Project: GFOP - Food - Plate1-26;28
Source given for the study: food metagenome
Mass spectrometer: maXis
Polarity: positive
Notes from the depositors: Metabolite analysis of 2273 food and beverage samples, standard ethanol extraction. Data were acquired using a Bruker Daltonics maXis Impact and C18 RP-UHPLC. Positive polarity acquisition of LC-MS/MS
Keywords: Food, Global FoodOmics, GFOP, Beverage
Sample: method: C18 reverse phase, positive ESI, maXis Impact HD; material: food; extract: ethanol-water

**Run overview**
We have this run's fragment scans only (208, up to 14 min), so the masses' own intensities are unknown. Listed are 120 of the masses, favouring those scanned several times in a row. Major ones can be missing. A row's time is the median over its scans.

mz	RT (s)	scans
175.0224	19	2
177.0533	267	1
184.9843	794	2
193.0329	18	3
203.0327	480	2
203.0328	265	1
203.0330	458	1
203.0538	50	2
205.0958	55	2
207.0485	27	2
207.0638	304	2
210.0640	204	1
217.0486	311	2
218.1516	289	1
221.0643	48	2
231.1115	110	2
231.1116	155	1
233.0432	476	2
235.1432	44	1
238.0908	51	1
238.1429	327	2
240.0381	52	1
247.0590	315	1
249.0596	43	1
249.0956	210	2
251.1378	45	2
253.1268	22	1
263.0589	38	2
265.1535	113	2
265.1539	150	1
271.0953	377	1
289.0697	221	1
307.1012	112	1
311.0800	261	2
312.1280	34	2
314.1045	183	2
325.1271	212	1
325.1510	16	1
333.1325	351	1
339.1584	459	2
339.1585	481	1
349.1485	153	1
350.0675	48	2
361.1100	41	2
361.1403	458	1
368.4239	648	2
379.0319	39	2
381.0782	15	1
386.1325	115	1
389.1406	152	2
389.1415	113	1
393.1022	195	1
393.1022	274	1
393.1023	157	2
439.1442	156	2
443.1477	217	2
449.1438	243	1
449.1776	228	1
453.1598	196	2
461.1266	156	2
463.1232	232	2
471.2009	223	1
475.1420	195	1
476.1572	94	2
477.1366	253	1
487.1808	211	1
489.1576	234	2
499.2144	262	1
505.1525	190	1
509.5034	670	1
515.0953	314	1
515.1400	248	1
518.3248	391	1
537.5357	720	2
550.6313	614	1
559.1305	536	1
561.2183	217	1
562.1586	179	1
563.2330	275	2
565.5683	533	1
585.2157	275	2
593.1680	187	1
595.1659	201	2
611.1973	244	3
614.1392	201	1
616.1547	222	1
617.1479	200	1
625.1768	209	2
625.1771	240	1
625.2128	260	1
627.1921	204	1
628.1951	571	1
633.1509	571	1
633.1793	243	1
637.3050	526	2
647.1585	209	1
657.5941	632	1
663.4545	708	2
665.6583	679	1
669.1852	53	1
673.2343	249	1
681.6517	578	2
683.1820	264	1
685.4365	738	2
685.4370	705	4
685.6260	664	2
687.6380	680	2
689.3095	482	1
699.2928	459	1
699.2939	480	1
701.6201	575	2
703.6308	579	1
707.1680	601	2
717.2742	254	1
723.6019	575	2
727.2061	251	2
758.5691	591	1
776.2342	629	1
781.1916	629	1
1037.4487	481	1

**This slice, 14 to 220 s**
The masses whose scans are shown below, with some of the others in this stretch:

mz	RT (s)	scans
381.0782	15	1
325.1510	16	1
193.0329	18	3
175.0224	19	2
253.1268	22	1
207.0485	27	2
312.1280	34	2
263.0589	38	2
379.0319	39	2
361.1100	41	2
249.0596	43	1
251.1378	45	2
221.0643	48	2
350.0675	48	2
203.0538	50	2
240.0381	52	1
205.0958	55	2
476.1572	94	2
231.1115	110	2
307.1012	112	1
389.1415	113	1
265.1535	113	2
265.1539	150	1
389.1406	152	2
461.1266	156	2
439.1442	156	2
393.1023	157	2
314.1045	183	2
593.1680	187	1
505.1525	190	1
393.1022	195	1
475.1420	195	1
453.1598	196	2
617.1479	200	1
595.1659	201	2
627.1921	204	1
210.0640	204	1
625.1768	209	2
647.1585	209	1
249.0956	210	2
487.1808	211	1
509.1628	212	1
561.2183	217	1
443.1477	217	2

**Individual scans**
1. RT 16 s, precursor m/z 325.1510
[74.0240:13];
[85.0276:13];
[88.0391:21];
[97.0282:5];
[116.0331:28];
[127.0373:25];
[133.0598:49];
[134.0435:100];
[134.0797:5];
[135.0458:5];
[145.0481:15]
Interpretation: Low-mass fragments fit 134.0797 C5H12NO3+, 116.0331 C4H6NO3+, 88.0391 C3H6NO2+, 85.0276 C4H5O2+, 74.0240 C2H4NO2+.

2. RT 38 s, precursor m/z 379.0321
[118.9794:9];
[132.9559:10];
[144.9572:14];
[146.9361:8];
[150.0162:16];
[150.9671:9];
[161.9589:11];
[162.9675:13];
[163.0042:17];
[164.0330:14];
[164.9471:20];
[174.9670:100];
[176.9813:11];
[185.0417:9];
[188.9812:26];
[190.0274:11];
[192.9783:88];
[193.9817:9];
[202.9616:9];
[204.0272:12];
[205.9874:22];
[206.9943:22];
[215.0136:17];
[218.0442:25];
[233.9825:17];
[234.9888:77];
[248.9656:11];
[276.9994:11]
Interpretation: Reads as inorganic or metal-containing ion.

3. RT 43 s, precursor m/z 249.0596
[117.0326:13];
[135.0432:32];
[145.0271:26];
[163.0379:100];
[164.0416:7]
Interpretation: C10H9N4O4+; most likely C10H8N4O4 as [M+H]+. No structure assigned.
Ranked candidates for C10H8N4O4 [M+H]+:
- 2H-tetrazol-5-yl (E)-3-(3,4-dihydroxyphenyl)prop-2-enoate, O=C(C=Cc1ccc(O)c(O)c1)Oc1nn[nH]n1 11%
- none of these 89%
Peak assignments:
- 117.0326 C8H5O+
- 135.0432 C8H7O2+

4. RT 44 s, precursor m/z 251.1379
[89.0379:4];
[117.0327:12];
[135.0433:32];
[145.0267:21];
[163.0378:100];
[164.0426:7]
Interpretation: Likely Caffeoyl putrescin, NCCCCNC(=O)C=Cc1ccc(O)c(O)c1 (C13H18N2O3, [M+H]+). Likely class: Cinnamic acids and derivatives.
Ranked candidates for C13H18N2O3 [M+H]+:
- Caffeoyl putrescin, NCCCCNC(=O)C=Cc1ccc(O)c(O)c1 88%
- none of these 12%
Peak assignments:
- 89.0379 C7H5+
- 117.0327 C8H5O+
- 135.0433 C8H7O2+
- 163.0378 C9H7O3+ caffeoyl acylium

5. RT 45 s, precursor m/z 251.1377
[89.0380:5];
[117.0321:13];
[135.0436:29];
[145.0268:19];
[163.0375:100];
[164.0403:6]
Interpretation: Likely Caffeoyl putrescin, NCCCCNC(=O)C=Cc1ccc(O)c(O)c1 (C13H18N2O3, [M+H]+). Likely class: Cinnamic acids and derivatives.
Ranked candidates for C13H18N2O3 [M+H]+:
- Caffeoyl putrescin, NCCCCNC(=O)C=Cc1ccc(O)c(O)c1 88%
- none of these 12%
Peak assignments:
- 89.0380 C7H5+
- 117.0321 C8H5O+
- 135.0436 C8H7O2+
- 163.0375 C9H7O3+ caffeoyl acylium

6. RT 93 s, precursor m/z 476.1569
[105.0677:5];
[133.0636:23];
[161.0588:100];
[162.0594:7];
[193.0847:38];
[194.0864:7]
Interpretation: Tentative composition C20H30NO10S+.
Peak assignments:
- 133.0636 C9H9O+
- 161.0588 C10H9O2+
- 193.0847 C11H13O3+

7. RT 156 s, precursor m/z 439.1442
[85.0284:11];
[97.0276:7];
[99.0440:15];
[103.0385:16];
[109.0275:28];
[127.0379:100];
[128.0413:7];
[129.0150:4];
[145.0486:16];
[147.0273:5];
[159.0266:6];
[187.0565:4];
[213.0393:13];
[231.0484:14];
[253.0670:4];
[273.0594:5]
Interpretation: C17H27O13+; most likely C17H26O13 as [M+H]+. No structure assigned. Likely class: Saccharolipids.
Peak assignments:
- 85.0284 C4H5O2+
- 97.0276 C5H5O2+
- 99.0440 C5H7O2+
- 103.0385 C4H7O3+
- 109.0275 C6H5O2+
- 127.0379 C6H7O3+
- 145.0486 C6H9O4+
- 147.0273 C5H7O5+
- 159.0266 C6H7O5+
- 213.0393 C9H9O6+
- 231.0484 C9H11O7+
- 273.0594 C11H13O8+

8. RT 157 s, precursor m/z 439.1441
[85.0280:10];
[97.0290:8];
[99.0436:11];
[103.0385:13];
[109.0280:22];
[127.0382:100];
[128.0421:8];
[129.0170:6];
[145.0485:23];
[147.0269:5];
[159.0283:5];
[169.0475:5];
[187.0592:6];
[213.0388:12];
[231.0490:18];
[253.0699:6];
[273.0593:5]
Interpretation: C17H27O13+; most likely C17H26O13 as [M+H]+. No structure assigned. Likely class: Saccharolipids.
Peak assignments:
- 85.0280 C4H5O2+
- 97.0290 C5H5O2+
- 99.0436 C5H7O2+
- 103.0385 C4H7O3+
- 109.0280 C6H5O2+
- 127.0382 C6H7O3+
- 129.0170 C5H5O4+
- 145.0485 C6H9O4+
- 147.0269 C5H7O5+
- 159.0283 C6H7O5+
- 169.0475 C8H9O4+
- 187.0592 C8H11O5+
- 213.0388 C9H9O6+
- 231.0490 C9H11O7+
- 273.0593 C11H13O8+

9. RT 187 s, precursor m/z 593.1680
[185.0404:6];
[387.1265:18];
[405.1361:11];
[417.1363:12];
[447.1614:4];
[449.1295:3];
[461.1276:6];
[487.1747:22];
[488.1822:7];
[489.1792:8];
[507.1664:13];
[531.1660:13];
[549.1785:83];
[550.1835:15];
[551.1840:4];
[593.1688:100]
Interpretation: Precursor loses CO2 to 549.1785, C3H2O3 to 507.1664, C6H8O6 to 417.1363.

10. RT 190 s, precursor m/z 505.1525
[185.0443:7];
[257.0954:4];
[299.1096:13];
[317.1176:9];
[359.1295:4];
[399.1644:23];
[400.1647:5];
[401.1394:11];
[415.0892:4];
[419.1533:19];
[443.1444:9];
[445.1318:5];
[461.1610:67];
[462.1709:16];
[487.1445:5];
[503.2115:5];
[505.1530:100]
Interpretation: Precursor loses CO2 to 461.1610, C3H2O3 to 419.1533.

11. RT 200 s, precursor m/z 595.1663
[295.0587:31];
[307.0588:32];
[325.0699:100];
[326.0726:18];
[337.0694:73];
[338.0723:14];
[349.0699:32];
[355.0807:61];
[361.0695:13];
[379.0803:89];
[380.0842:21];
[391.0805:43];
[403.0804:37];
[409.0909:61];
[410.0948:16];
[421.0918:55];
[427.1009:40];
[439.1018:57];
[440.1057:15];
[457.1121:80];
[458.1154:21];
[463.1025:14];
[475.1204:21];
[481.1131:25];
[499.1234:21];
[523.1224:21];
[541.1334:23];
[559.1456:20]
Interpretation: [M+H]+ of Vicenin 2 (C27H30O15); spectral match. O=c1cc(-c2ccc(O)cc2)oc2c(C3OC(CO)C(O)C(O)C3O)c(O)c(C3OC(CO)C(O)C(O)C3O)c(O)c12 The spectrum does not separate it from 5,7-dihydroxy-3-(4-hydroxyphenyl)-6,8-bis[3,4,5-trihydroxy-6-(hydroxymethyl)oxan-2-yl]chromen-4-one (O=c1c(-c2ccc(O)cc2)coc2c(C3OC(CO)C(O)C(O)C3O)c(O)c(C3OC(CO)C(O)C(O)C3O)c(O)c12). (Flavonoids).
Peak assignments:
- 295.0587 C17H11O5+
- 307.0588 C18H11O5+
- 325.0699 C18H13O6+
- 337.0694 C19H13O6+
- 355.0807 C19H15O7+
- 421.0918 C16H21O13+
- 427.1009 C22H19O9+
- 439.1018 C16H23O14+
- 475.1204 C23H23O11+
- 499.1234 C25H23O11+
- 523.1224 C27H23O11+
- 541.1334 C27H25O12+ (loss of 3 H2O)

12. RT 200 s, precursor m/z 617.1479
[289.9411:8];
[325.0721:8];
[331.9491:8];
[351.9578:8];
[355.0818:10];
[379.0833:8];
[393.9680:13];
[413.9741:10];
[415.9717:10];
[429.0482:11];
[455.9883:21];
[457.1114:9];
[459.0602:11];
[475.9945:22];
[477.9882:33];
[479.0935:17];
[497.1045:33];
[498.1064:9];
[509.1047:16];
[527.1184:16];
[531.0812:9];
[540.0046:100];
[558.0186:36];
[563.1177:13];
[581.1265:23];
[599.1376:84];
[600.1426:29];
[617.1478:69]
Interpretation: Appears at about the same time as scan 11, and together they fit one molecule, C27H30O15, as [M+H]+ there and [M+Na]+ here. So this ion is probably C27H30NaO15+.

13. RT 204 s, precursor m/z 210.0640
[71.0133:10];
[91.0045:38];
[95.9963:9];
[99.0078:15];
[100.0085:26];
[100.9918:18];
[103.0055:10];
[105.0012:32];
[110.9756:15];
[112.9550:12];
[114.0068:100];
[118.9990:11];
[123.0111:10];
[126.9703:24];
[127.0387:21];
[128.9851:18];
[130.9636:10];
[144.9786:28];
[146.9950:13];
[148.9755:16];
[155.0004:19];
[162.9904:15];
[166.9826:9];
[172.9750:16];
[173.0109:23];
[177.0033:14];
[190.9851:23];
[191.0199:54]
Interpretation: Reads as metal adduct ion.

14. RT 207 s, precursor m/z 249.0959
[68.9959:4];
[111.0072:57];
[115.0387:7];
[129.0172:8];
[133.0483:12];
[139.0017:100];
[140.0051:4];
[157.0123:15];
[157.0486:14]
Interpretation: C10H17O7+; most likely C10H16O7 as [M+H]+. No structure assigned. Much of the strong signal is not assigned to this ion.

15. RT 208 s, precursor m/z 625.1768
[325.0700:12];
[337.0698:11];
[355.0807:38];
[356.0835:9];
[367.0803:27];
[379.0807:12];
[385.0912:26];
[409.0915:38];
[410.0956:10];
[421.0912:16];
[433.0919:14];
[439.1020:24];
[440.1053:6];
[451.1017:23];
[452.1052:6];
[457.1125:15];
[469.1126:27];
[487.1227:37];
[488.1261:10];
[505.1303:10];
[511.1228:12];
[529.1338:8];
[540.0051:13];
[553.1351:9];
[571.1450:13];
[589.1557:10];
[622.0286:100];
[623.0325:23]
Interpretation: Ion formula C28H33O16+; adduct and structure open.
Peak assignments:
- 325.0700 C18H13O6+
- 337.0698 C19H13O6+
- 355.0807 C19H15O7+
- 367.0803 C20H15O7+
- 385.0912 C20H17O8+
- 433.0919 C17H21O13+
- 439.1020 C16H23O14+
- 451.1017 C17H23O14+
- 469.1126 C17H25O15+
- 505.1303 C24H25O12+
- 529.1338 C26H25O12+
- 571.1450 C28H27O13+ (loss of 3 H2O)
- 589.1557 C28H29O14+ (loss of 2 H2O)

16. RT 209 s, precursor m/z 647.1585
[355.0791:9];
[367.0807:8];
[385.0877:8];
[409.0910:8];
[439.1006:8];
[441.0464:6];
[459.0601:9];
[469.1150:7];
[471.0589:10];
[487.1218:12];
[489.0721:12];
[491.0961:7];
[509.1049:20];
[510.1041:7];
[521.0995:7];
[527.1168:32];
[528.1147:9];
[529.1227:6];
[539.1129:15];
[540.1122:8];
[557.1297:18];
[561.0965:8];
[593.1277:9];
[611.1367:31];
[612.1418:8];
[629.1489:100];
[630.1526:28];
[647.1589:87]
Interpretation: C28H32NaO16+; most likely C28H32O16 as [M+Na]+. No structure assigned.

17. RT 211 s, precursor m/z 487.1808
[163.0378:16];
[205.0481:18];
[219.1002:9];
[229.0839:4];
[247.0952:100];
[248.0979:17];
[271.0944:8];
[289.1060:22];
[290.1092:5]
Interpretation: C22H31O12+; most likely C22H30O12 as [M+H]+. No structure assigned.
Ranked candidates for C22H30O12 [M+H]+:
- CC(C)(O)CC(O)Oc1c(CCC(=O)O)c(OC2OC(CO)C(O)C(O)C2O)cc2occc12 12%
- CC(C)(O)C(O)COc1c(OC2OC(CO)C(O)C(O)C2O)c(CCC(=O)O)cc2ccoc12 (in silico) 6%
- none of these 82%
Peak assignments:
- 163.0378 C9H7O3+
- 205.0481 C11H9O4+
- 219.1002 C13H15O3+
- 229.0839 C14H13O3+
- 247.0952 C14H15O4+
- 289.1060 C16H17O5+

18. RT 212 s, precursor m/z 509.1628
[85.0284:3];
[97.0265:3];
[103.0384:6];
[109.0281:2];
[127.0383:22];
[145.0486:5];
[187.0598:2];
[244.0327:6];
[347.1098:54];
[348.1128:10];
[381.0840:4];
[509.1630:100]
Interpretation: Elutes with scan 17, and the two masses fit one molecule, C22H30O12, as [M+H]+ there and [M+Na]+ here. The ion is then C22H30NaO12+.
Peak assignments:
- 85.0284 C4H5O2+
- 103.0384 C4H7O3+
- 109.0281 C6H5O2+
- 127.0383 C6H7O3+
- 145.0486 C6H9O4+
- 187.0598 C8H11O5+
- 244.0327 C11H9NaO5+•
- 509.1630 precursor

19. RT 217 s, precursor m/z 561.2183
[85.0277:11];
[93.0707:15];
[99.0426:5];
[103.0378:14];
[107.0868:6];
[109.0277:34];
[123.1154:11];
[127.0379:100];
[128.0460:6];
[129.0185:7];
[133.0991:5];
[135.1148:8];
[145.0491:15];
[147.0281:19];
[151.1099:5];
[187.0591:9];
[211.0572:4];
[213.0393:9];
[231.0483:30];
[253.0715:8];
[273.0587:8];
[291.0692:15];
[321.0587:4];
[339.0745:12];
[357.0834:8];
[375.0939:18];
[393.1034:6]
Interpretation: C25H37O14+; most likely C25H36O14 as [M+H]+. No structure assigned.
Peak assignments:
- 85.0277 C4H5O2+
- 99.0426 C5H7O2+
- 103.0378 C4H7O3+
- 109.0277 C6H5O2+
- 123.1154 C9H15+
- 127.0379 C6H7O3+
- 129.0185 C5H5O4+
- 133.0991 C10H13+
- 135.1148 C10H15+
- 145.0491 C6H9O4+
- 147.0281 C5H7O5+
- 151.1099 C10H15O+
- 187.0591 C8H11O5+
- 211.0572 C10H11O5+
- 213.0393 C9H9O6+
- 231.0483 C9H11O7+
- 273.0587 C11H13O8+
- 291.0692 C11H15O9+
- 339.0745 C8H19O14+

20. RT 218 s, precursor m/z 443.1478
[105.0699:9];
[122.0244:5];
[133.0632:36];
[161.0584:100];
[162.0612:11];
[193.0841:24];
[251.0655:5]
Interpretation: C19H27N2O8S+; most likely C19H26N2O8S as [M+H]+. No structure assigned. Likely class: Carboxylic acids and derivatives.
Ranked candidates for C19H26N2O8S [M+H]+:
- N-gamma-glutamyl-S-sinapyl-cysteine, COc1cc(C=CCSCC(NC(=O)CCC(N)C(=O)O)C(=O)O)cc(OC)c1O 27%
- none of these 73%
Peak assignments:
- 105.0699 C8H9+
- 133.0632 C9H9O+
- 161.0584 C10H9O2+
- 193.0841 C11H13O3+
- 251.0655 C11H11N2O5+

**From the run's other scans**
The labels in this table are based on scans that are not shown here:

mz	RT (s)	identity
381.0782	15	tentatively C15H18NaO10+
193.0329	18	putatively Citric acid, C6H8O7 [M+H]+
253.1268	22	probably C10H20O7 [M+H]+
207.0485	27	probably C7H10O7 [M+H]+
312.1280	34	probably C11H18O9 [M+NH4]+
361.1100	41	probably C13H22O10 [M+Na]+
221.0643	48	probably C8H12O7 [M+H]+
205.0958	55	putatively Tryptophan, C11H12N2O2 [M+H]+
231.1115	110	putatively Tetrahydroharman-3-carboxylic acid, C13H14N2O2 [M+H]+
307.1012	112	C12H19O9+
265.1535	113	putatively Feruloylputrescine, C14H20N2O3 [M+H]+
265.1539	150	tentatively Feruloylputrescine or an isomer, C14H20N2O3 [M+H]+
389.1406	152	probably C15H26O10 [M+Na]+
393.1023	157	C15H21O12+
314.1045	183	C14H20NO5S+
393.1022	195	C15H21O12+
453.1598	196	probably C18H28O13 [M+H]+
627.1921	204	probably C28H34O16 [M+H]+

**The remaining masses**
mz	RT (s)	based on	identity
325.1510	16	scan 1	no label
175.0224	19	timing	probably [M+H-H2O]+ of the molecule that gives 193.0329 (putatively Citric acid)
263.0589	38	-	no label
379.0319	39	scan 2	probably an inorganic or metal-containing ion
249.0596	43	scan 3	probably C10H8N4O4 [M+H]+
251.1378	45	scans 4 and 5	likely Caffeoyl putrescin, C13H18N2O3 [M+H]+
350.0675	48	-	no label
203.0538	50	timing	probably [M+H-H2O]+ of the molecule that gives 221.0643 (C8H12O7)
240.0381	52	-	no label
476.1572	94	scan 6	tentatively C20H30NO10S+
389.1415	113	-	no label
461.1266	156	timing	probably [M+Na]+ of the molecule that gives 439.1442 (C17H26O13)
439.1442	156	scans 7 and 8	probably C17H26O13 [M+H]+
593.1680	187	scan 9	no label
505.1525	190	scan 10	no label
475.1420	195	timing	probably [M+Na]+ of the molecule that gives 453.1598 (C18H28O13)
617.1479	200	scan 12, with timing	probably [M+Na]+ of the molecule that gives 595.1659 (putatively Vicenin 2 or an isomer)
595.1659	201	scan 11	putatively Vicenin 2 or an isomer, C27H30O15 [M+H]+
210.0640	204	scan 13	probably a metal adduct ion
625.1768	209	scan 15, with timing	probably [M+H]+ of the molecule that gives 647.1585 (C28H32O16)
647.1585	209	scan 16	probably C28H32O16 [M+Na]+
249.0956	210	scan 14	probably C10H16O7 [M+H]+ (the spectrum may be mixed)
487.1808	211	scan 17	probably C22H30O12 [M+H]+
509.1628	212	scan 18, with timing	probably [M+Na]+ of the molecule that gives 487.1808 (C22H30O12)
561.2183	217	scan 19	probably C25H36O14 [M+H]+
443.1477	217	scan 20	probably C19H26N2O8S [M+H]+

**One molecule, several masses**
- At 18 s, 2 masses probably come from one molecule, putatively Citric acid (C6H8O7): 193.0329 [M+H]+ and 175.0224 [M+H-H2O]+.
- At 48 s, 2 masses probably come from one molecule, C8H12O7: 221.0643 [M+H]+ and 203.0538 [M+H-H2O]+.
- At 156 s, 2 masses probably come from one molecule, C17H26O13: 439.1442 [M+H]+ and 461.1266 [M+Na]+.
- At 196 s, 2 masses probably come from one molecule, C18H28O13: 453.1598 [M+H]+ and 475.1420 [M+Na]+.
- At 201 s, 2 masses probably come from one molecule, putatively Vicenin 2 or an isomer (C27H30O15): 595.1659 [M+H]+ and 617.1479 [M+Na]+.
- At 209 s, 2 masses probably come from one molecule, C28H32O16: 647.1585 [M+Na]+ and 625.1768 [M+H]+.
- At 211 s, 2 masses probably come from one molecule, C22H30O12: 487.1808 [M+H]+ and 509.1628 [M+Na]+.